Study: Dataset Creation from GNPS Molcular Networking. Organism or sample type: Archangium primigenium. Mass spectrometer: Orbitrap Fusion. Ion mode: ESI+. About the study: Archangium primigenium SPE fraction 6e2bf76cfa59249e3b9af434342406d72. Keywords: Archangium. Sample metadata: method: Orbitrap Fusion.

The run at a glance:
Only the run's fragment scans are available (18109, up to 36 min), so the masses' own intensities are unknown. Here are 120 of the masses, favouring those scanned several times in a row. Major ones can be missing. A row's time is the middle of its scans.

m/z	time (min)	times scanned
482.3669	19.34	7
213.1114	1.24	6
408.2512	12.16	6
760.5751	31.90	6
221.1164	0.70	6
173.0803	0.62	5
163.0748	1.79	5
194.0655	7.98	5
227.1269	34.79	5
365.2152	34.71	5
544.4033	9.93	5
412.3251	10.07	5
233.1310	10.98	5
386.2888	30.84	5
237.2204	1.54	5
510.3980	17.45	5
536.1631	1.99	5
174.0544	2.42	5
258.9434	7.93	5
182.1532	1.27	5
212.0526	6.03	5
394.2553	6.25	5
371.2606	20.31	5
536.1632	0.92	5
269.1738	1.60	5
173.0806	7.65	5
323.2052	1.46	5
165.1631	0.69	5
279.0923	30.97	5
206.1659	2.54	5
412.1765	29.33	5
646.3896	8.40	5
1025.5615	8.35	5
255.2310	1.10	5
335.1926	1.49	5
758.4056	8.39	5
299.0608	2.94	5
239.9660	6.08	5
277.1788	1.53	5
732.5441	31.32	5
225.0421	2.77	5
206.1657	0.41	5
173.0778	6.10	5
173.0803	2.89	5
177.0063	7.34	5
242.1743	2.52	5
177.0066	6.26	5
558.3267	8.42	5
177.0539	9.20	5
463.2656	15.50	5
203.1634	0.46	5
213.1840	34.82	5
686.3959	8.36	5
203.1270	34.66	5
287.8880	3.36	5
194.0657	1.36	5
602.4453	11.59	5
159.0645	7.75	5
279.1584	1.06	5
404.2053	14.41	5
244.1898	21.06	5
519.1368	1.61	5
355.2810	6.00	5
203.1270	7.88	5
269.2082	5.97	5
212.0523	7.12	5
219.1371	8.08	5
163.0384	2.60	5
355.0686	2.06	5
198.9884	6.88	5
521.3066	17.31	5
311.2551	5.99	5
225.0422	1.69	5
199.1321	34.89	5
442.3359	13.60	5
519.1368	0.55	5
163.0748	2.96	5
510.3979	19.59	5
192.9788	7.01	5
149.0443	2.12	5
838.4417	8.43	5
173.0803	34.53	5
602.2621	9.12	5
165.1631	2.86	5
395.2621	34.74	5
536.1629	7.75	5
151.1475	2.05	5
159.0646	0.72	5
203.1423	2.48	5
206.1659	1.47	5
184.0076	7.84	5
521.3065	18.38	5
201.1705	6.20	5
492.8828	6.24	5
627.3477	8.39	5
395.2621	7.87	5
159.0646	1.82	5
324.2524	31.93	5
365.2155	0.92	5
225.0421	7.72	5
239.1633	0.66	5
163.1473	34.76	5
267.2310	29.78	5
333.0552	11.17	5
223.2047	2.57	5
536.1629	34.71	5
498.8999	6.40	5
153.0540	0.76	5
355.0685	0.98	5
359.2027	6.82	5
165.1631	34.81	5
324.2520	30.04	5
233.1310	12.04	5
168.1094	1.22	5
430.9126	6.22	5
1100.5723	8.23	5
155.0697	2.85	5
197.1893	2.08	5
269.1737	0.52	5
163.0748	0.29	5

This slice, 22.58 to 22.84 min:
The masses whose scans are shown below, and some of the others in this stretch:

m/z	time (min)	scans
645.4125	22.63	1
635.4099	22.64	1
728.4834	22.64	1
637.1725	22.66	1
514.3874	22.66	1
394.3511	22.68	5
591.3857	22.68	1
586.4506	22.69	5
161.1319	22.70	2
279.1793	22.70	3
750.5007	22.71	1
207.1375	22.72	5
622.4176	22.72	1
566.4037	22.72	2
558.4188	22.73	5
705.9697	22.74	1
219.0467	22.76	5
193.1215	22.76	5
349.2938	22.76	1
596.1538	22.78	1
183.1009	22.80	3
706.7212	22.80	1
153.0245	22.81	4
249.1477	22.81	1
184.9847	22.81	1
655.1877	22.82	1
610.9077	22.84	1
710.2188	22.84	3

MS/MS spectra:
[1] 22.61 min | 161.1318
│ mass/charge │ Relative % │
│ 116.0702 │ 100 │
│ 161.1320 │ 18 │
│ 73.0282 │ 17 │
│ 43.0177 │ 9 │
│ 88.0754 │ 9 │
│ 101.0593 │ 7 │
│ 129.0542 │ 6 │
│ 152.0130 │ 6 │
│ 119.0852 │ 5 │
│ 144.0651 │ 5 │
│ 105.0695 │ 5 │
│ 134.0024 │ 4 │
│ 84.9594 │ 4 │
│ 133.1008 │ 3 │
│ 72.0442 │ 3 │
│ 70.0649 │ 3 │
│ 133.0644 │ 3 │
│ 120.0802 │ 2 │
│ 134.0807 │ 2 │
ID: Ion formula probably C12H17+. May be an in-source fragment. Much of the strong signal is not assigned to this ion.

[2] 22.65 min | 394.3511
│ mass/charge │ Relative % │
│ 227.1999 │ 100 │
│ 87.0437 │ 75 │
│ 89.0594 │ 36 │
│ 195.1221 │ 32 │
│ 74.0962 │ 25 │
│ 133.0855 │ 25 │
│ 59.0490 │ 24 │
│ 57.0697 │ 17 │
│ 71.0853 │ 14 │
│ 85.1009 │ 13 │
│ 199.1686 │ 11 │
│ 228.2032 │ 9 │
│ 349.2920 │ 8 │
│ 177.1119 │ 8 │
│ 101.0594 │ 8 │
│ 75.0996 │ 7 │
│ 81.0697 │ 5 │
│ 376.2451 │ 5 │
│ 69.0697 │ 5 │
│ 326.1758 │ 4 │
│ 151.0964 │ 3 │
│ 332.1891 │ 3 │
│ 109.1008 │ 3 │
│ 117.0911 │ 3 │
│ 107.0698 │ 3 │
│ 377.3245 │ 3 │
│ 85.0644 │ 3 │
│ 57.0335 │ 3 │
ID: Ion formula probably C21H48NO5+.
Fragment ions:
- m/z 57.0697 C4H9+
- m/z 59.0490 C3H7O+
- m/z 69.0697 C5H9+
- m/z 71.0853 C5H11+
- m/z 81.0697 C6H9+
- m/z 85.1009 C6H13+
- m/z 87.0437 C4H7O2+
- m/z 101.0594 C5H9O2+
- m/z 195.1221 C8H19O5+ (C13H29N lost)
- m/z 199.1686 C12H23O2+

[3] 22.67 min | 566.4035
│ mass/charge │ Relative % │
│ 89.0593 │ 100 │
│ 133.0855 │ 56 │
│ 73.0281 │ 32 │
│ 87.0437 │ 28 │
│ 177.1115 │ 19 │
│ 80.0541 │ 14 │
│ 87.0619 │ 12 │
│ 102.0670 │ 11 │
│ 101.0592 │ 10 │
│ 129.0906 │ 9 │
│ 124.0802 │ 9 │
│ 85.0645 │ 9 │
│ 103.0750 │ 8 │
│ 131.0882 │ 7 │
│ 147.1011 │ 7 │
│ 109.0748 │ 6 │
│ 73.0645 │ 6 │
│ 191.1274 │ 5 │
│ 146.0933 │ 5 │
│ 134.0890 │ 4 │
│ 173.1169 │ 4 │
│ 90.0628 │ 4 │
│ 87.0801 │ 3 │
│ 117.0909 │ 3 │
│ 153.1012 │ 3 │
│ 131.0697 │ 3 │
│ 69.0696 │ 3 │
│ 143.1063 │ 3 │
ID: Ranked ion formulas (unconfirmed): C32H56NO7+, score 0.54. If C32H56NO7+: assigned ions: 191.1274 C9H19O4+, 147.1011 C7H15O3+, 129.0906 C7H13O2+, 103.0750 C5H11O2+, 101.0592 C5H9O2+, 87.0437 C4H7O2+, 85.0645 C5H9O+, 73.0645 C4H9O+, 73.0281 C3H5O2+.

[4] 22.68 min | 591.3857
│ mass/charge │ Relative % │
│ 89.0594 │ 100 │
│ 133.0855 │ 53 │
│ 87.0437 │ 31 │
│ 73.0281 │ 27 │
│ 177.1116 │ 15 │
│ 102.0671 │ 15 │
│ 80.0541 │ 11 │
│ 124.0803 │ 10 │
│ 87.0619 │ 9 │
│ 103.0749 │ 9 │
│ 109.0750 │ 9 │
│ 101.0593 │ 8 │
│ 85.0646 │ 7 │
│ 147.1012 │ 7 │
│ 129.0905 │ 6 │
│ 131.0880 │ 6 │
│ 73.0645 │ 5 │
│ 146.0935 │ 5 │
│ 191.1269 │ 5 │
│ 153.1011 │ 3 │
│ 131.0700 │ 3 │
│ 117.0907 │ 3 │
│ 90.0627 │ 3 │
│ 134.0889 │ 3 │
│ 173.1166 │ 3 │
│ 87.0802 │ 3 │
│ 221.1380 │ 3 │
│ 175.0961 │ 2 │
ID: Small ions: 147.1012 C7H15O3+, 129.0905 C7H13O2+, 103.0749 C5H11O2+, 101.0593 C5H9O2+, 89.0594 C4H9O2+, 87.0437 C4H7O2+, 85.0646 C5H9O+, 73.0645 C4H9O+, 73.0281 C3H5O2+. Ranked ion formulas (unconfirmed): C34H55O8+, score 0.12.

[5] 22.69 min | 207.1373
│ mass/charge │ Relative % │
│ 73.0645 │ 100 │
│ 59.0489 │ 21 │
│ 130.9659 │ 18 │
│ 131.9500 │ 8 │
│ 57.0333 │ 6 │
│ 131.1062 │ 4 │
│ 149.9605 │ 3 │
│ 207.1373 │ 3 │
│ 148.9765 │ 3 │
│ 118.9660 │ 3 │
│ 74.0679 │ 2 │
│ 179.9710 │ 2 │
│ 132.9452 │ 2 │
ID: Ion formula probably C13H19O2+.
Fragment ions:
- m/z 57.0333 C3H5O+ (C10H14O lost)
- m/z 59.0489 C3H7O+ (C10H12O lost)
- m/z 73.0645 C4H9O+ (C9H10O lost)
- m/z 207.1373 C13H19O2+ precursor

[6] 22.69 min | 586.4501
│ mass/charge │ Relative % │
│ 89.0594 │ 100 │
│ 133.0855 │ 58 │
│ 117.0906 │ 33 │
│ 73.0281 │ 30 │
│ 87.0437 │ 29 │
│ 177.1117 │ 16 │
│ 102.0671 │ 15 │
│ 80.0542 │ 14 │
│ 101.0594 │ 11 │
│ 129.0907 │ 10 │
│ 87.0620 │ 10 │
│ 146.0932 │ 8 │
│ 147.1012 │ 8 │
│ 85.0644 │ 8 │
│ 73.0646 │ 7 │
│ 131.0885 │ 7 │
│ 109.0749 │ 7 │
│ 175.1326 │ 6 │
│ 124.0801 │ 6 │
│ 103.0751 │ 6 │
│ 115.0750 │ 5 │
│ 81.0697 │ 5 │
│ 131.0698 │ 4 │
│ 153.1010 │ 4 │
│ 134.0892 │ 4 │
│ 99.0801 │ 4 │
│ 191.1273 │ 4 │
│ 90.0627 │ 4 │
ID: Ion formula probably C29H64NO10+.
Fragment ions:
- m/z 73.0281 C3H5O2+
- m/z 73.0646 C4H9O+
- m/z 81.0697 C6H9+
- m/z 85.0644 C5H9O+
- m/z 87.0437 C4H7O2+
- m/z 89.0594 C4H9O2+
- m/z 101.0594 C5H9O2+
- m/z 103.0751 C5H11O2+
- m/z 115.0750 C6H11O2+
- m/z 117.0906 C6H13O2+
- m/z 129.0907 C7H13O2+
- m/z 131.0698 C6H11O3+
- m/z 147.1012 C7H15O3+
- m/z 175.1326 C9H19O3+
- m/z 177.1117 C8H17O4+

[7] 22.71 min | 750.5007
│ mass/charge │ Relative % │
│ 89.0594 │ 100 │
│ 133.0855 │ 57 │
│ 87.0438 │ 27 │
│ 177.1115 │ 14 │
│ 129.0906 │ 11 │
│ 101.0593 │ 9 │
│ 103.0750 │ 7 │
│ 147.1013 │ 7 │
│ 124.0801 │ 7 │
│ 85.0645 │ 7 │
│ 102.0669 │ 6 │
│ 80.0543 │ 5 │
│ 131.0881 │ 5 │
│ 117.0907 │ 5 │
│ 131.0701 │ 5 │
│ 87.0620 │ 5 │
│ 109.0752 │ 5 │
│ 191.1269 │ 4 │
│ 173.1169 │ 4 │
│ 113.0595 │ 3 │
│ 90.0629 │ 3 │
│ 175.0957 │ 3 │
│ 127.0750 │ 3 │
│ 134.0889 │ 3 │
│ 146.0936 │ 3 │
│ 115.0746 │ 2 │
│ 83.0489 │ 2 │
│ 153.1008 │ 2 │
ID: Small ions: 147.1013 C7H15O3+, 131.0701 C6H11O3+, 129.0906 C7H13O2+, 117.0907 C6H13O2+, 103.0750 C5H11O2+, 101.0593 C5H9O2+, 89.0594 C4H9O2+, 87.0438 C4H7O2+, 85.0645 C5H9O+.

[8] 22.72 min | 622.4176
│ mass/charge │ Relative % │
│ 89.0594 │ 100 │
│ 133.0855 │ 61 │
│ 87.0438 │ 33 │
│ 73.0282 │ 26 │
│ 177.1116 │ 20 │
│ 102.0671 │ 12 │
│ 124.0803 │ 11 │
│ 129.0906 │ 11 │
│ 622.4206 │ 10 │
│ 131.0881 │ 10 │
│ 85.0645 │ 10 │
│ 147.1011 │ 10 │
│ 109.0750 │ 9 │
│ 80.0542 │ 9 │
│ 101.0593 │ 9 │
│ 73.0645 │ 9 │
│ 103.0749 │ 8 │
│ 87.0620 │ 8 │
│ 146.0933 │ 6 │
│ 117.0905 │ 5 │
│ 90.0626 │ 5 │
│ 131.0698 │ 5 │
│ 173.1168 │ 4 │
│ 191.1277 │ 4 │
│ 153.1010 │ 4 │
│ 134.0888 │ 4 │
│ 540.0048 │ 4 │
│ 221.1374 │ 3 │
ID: Small ions: 147.1011 C7H15O3+, 129.0906 C7H13O2+, 117.0905 C6H13O2+, 103.0749 C5H11O2+, 101.0593 C5H9O2+, 89.0594 C4H9O2+, 87.0438 C4H7O2+, 85.0645 C5H9O+, 73.0645 C4H9O+, 73.0282 C3H5O2+.

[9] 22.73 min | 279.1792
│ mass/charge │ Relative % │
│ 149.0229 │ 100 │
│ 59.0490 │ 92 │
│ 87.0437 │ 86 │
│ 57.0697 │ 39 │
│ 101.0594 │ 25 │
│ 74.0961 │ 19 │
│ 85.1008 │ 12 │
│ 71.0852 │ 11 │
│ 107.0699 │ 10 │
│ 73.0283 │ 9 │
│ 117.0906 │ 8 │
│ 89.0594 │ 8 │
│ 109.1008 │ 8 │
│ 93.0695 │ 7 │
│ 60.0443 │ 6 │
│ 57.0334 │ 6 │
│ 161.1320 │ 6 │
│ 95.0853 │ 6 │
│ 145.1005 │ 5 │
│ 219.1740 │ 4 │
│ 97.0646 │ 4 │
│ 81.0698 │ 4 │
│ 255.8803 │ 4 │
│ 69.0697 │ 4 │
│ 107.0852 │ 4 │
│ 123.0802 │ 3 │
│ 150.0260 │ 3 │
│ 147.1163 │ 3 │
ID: Ion formula C13H27O6+; adduct and structure open.
Fragment ions:
- m/z 57.0334 C3H5O+
- m/z 57.0697 C4H9+
- m/z 59.0490 C3H7O+
- m/z 71.0852 C5H11+
- m/z 73.0283 C3H5O2+
- m/z 81.0698 C6H9+
- m/z 85.1008 C6H13+ (C7H14O6 lost)
- m/z 87.0437 C4H7O2+ (C9H20O4 lost)
- m/z 89.0594 C4H9O2+ (C9H18O4 lost)
- m/z 93.0695 C7H9+
- m/z 95.0853 C7H11+
- m/z 97.0646 C6H9O+
- m/z 101.0594 C5H9O2+ (C8H18O4 lost)
- m/z 107.0699 C4H11O3+ (C9H16O3 lost)
- m/z 109.1008 C8H13+
- m/z 117.0906 C6H13O2+ (C7H14O4 lost)
- m/z 145.1005 C11H13+
- m/z 161.1320 C12H17+

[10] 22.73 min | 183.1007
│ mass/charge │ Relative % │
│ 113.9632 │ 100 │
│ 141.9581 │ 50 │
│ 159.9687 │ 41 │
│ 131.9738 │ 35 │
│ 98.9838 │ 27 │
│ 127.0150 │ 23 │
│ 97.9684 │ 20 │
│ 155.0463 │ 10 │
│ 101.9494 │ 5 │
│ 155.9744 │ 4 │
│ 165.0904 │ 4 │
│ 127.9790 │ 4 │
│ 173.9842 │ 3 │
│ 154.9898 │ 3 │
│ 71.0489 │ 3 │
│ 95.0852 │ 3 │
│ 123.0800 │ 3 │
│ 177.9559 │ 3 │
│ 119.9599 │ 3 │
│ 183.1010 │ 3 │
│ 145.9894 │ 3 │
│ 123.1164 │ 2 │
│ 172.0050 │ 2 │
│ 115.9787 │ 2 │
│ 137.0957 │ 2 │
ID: Ion formula probably C10H15O3+. The call may need more than this one scan. Much of the strong signal is not assigned to this ion.

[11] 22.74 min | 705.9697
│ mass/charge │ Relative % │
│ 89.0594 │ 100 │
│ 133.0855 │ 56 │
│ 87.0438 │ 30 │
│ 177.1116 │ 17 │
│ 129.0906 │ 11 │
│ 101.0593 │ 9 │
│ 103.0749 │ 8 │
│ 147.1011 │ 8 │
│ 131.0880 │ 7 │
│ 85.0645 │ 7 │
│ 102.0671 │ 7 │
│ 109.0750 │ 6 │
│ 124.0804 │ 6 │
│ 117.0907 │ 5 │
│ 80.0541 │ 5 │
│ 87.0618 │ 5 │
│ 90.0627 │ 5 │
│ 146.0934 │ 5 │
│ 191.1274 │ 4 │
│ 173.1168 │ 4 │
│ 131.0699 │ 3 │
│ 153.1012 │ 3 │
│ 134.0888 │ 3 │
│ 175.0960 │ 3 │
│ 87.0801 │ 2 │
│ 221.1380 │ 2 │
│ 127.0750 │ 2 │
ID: Small ions: 147.1011 C7H15O3+, 129.0906 C7H13O2+, 117.0907 C6H13O2+, 103.0749 C5H11O2+, 101.0593 C5H9O2+, 89.0594 C4H9O2+, 87.0438 C4H7O2+, 85.0645 C5H9O+.

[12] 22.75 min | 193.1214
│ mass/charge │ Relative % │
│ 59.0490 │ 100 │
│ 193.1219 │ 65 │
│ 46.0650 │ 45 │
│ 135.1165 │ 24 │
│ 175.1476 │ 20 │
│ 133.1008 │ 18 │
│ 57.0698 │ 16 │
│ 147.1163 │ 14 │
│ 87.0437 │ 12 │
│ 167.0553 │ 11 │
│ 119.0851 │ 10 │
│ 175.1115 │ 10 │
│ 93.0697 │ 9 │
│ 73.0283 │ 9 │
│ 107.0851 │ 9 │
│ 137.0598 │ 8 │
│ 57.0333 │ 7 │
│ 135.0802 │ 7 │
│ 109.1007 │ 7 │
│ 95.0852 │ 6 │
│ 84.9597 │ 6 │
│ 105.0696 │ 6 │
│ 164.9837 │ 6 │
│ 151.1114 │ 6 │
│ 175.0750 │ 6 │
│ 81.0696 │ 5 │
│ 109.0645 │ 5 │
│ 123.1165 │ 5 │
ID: C12H17O2+; most likely C12H16O2 as [M+H]+. No structure assigned.
Fragment ions:
- m/z 57.0333 C3H5O+ (C9H12O lost)
- m/z 57.0698 C4H9+ (C8H8O2 lost)
- m/z 59.0490 C3H7O+ (C9H10O lost)
- m/z 73.0283 C3H5O2+ (C9H12 lost)
- m/z 81.0696 C6H9+ (C6H8O2 lost)
- m/z 87.0437 C4H7O2+ (C8H10 lost)
- m/z 93.0697 C7H9+ (C5H8O2 lost)
- m/z 95.0852 C7H11+ (C5H6O2 lost)
- m/z 105.0696 C8H9+ (C4H8O2 lost)
- m/z 107.0851 C8H11+ (C4H6O2 lost)
- m/z 109.0645 C7H9O+ (C5H8O lost)
- m/z 109.1007 C8H13+ (C4H4O2 lost)
- m/z 119.0851 C9H11+ (C3H6O2 lost)
- m/z 123.1165 C9H15+ (C3H2O2 lost)
- m/z 135.0802 C9H11O+ (C3H6O lost)
- m/z 135.1165 C10H15+ (C2H2O2 lost)
- m/z 137.0598 C8H9O2+ (C4H8 lost)
- m/z 147.1163 C11H15+ (CH2O2 lost)
- m/z 151.1114 C10H15O+ (C2H2O lost)
- m/z 175.1115 C12H15O+ (H2O lost)
- m/z 193.1219 C12H17O2+ precursor

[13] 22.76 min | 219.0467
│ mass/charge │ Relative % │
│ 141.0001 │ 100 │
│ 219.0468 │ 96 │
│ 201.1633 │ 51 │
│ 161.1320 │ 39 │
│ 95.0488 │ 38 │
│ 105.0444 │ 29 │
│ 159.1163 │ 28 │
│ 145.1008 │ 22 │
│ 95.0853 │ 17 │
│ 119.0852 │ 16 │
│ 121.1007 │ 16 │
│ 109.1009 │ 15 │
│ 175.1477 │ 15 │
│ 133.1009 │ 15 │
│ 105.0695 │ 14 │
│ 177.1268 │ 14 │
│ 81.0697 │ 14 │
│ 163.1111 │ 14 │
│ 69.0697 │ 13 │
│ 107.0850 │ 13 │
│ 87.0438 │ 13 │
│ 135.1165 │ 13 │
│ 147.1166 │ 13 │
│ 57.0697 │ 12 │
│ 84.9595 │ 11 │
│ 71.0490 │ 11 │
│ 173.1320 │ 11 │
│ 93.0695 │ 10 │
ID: C12H10O2S, seen as [M+H]+; assigned to Diphenylsulfone, O=S(=O)(c1ccccc1)c1ccccc1.

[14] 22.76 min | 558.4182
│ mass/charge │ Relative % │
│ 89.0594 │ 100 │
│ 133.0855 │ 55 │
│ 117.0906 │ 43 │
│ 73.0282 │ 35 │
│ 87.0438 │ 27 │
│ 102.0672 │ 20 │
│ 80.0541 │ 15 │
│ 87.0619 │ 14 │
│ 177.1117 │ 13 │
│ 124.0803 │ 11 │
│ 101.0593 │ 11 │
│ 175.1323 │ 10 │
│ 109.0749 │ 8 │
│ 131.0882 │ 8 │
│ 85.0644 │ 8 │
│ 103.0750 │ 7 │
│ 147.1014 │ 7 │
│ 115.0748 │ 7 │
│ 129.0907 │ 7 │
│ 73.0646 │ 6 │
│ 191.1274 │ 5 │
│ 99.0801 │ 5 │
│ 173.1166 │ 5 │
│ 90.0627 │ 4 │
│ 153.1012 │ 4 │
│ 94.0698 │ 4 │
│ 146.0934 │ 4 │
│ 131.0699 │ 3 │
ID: C27H60NO10+; most likely C27H56O10 as [M+NH4]+. No structure assigned.
Fragment ions:
- m/z 73.0282 C3H5O2+
- m/z 73.0646 C4H9O+
- m/z 85.0644 C5H9O+
- m/z 87.0438 C4H7O2+
- m/z 89.0594 C4H9O2+
- m/z 99.0801 C6H11O+
- m/z 101.0593 C5H9O2+
- m/z 103.0750 C5H11O2+
- m/z 115.0748 C6H11O2+
- m/z 117.0906 C6H13O2+
- m/z 129.0907 C7H13O2+
- m/z 147.1014 C7H15O3+
- m/z 173.1166 C9H17O3+
- m/z 175.1323 C9H19O3+
- m/z 177.1117 C8H17O4+
- m/z 191.1274 C9H19O4+

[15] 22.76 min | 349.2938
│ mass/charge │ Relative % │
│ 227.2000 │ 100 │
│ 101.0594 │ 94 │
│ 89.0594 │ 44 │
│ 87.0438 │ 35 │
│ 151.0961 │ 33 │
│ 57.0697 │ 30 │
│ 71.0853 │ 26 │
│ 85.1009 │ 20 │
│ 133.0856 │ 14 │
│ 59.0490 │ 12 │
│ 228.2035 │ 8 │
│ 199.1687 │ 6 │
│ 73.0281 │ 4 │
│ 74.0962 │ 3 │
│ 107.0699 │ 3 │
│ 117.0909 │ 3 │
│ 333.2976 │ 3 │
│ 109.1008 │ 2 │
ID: Ion formula probably C19H41O5+. Likely class: Organooxygen compounds.
Fragment ions:
- m/z 57.0697 C4H9+
- m/z 59.0490 C3H7O+
- m/z 71.0853 C5H11+
- m/z 85.1009 C6H13+
- m/z 87.0438 C4H7O2+
- m/z 101.0594 C5H9O2+
- m/z 151.0961 C6H15O4+ (C13H26O lost)

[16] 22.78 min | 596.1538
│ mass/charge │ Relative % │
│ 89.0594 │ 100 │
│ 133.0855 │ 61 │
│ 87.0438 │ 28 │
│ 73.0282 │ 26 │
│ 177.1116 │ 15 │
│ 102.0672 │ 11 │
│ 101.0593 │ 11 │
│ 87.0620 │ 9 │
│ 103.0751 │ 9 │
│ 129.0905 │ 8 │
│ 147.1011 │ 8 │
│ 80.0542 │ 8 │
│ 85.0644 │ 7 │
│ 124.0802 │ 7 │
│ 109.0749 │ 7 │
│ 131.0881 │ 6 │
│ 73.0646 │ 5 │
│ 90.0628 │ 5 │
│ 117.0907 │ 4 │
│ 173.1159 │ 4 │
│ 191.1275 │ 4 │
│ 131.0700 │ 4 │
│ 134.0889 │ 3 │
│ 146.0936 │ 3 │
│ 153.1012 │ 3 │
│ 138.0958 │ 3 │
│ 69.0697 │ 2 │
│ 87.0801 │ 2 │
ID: Small ions: 147.1011 C7H15O3+, 129.0905 C7H13O2+, 103.0751 C5H11O2+, 101.0593 C5H9O2+, 89.0594 C4H9O2+, 87.0438 C4H7O2+, 85.0644 C5H9O+, 73.0646 C4H9O+, 73.0282 C3H5O2+. Ranked ion formulas (unconfirmed): C33H26NO10+, score 0.21.

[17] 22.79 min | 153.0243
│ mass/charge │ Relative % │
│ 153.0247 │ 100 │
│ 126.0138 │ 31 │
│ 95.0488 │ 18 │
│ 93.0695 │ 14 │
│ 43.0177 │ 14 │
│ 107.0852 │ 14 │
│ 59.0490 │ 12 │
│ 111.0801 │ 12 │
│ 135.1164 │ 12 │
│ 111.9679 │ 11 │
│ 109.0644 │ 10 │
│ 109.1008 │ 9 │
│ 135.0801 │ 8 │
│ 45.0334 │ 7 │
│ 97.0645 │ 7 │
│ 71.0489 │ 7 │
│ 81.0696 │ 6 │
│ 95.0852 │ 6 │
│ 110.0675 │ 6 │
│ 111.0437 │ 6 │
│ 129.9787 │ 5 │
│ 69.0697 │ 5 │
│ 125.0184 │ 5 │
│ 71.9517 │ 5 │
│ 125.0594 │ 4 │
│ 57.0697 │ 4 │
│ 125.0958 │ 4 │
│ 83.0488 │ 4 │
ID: Precursor loses HCN to 126.0138.

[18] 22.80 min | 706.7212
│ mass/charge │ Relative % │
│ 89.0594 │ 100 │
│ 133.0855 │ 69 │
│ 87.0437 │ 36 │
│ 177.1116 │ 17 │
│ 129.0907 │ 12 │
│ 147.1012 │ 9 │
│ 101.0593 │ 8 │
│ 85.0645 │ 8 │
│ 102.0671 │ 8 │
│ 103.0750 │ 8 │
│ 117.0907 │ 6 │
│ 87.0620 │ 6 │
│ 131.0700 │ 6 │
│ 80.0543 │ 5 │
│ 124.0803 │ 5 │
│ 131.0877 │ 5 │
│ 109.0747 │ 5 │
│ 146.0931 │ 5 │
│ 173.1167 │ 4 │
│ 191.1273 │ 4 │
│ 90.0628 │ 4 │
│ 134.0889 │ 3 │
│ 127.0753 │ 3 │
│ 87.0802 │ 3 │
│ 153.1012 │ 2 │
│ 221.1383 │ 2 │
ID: Small ions: 147.1012 C7H15O3+, 131.0700 C6H11O3+, 129.0907 C7H13O2+, 117.0907 C6H13O2+, 103.0750 C5H11O2+, 101.0593 C5H9O2+, 89.0594 C4H9O2+, 87.0437 C4H7O2+, 85.0645 C5H9O+.

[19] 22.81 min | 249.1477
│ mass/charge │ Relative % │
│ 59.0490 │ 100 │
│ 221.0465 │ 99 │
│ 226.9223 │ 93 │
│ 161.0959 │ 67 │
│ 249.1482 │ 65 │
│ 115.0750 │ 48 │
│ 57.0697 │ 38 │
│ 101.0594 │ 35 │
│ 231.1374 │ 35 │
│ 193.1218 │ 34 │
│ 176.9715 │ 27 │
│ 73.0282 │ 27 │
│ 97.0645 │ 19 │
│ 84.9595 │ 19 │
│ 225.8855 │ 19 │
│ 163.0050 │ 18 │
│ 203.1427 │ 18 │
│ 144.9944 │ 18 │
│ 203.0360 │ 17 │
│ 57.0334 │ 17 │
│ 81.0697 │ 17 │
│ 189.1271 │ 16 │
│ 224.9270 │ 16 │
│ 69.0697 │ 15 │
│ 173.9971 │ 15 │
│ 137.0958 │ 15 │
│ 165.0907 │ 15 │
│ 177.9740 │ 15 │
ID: C15H21O3+; most likely C15H20O3 as [M+H]+. No structure assigned.
Fragment ions:
- m/z 57.0334 C3H5O+ (C12H16O2 lost)
- m/z 57.0697 C4H9+ (C11H12O3 lost)
- m/z 59.0490 C3H7O+ (C12H14O2 lost)
- m/z 69.0697 C5H9+ (C10H12O3 lost)
- m/z 73.0282 C3H5O2+ (C12H16O lost)
- m/z 81.0697 C6H9+ (C9H12O3 lost)
- m/z 97.0645 C6H9O+ (C9H12O2 lost)
- m/z 101.0594 C5H9O2+ (C10H12O lost)
- m/z 115.0750 C6H11O2+ (C9H10O lost)
- m/z 137.0958 C9H13O+ (C6H8O2 lost)
- m/z 161.0959 C11H13O+ (C4H8O2 lost)
- m/z 165.0907 C10H13O2+ (C5H8O lost)
- m/z 189.1271 C13H17O+ (C2H4O2 lost)
- m/z 193.1218 C12H17O2+ (C3H4O lost)
- m/z 203.1427 C14H19O+ (CH2O2 lost)
- m/z 231.1374 C15H19O2+ (H2O lost)
- m/z 249.1482 C15H21O3+ precursor

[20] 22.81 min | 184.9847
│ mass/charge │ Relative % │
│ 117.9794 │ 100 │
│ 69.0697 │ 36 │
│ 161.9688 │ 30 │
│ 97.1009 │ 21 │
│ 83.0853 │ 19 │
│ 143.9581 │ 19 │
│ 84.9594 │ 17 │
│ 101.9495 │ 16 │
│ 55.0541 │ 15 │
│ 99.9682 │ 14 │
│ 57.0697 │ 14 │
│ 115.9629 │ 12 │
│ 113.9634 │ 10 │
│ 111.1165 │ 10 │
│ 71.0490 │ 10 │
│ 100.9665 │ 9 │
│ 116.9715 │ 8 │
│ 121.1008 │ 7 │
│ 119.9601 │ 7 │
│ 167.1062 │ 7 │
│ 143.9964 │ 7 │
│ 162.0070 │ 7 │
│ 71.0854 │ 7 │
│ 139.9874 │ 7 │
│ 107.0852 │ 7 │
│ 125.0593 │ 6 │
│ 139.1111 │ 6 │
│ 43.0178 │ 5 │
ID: Likely inorganic or metal-containing ion. A better scan would help confirm this.

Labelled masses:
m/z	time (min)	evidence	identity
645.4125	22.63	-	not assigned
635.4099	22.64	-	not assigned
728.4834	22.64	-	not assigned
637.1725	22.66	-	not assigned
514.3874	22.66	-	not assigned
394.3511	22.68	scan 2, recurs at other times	tentatively C21H48NO5+ (perhaps background, or a peak's tail)
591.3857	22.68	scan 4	not assigned
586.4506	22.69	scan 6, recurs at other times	tentatively C29H64NO10+ (perhaps background, or a peak's tail)
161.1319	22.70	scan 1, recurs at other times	tentatively C12H17+ (the spectrum may be mixed) (perhaps background, or a peak's tail)
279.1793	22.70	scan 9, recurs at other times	C13H27O6+ (perhaps background, or a peak's tail)
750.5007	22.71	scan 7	not assigned
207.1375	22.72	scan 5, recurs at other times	tentatively C13H19O2+ (perhaps background, or a peak's tail)
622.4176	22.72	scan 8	not assigned
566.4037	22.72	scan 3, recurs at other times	not assigned (perhaps background, or a peak's tail)
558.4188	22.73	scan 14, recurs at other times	probably C27H56O10 [M+NH4]+ (perhaps background, or a peak's tail)
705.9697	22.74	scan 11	not assigned
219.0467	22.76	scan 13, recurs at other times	likely Diphenylsulfone, C12H10O2S [M+H]+, usually a lab contaminant (perhaps background, or a peak's tail)
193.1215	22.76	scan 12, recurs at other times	probably C12H16O2 [M+H]+ (perhaps background, or a peak's tail)
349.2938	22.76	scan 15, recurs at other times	tentatively C19H41O5+ (perhaps background, or a peak's tail)
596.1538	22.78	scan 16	not assigned
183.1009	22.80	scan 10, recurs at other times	tentatively C10H15O3+ (the spectrum may be mixed) (perhaps background, or a peak's tail)
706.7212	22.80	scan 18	not assigned
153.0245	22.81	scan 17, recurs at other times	not assigned (perhaps background, or a peak's tail)
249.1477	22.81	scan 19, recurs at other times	probably C15H20O3 [M+H]+ (perhaps background, or a peak's tail)
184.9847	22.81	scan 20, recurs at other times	probably an inorganic or metal-containing ion (perhaps background, or a peak's tail)
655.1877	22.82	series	probably an ethoxylated polymer, one of a series with steps of C2H4O
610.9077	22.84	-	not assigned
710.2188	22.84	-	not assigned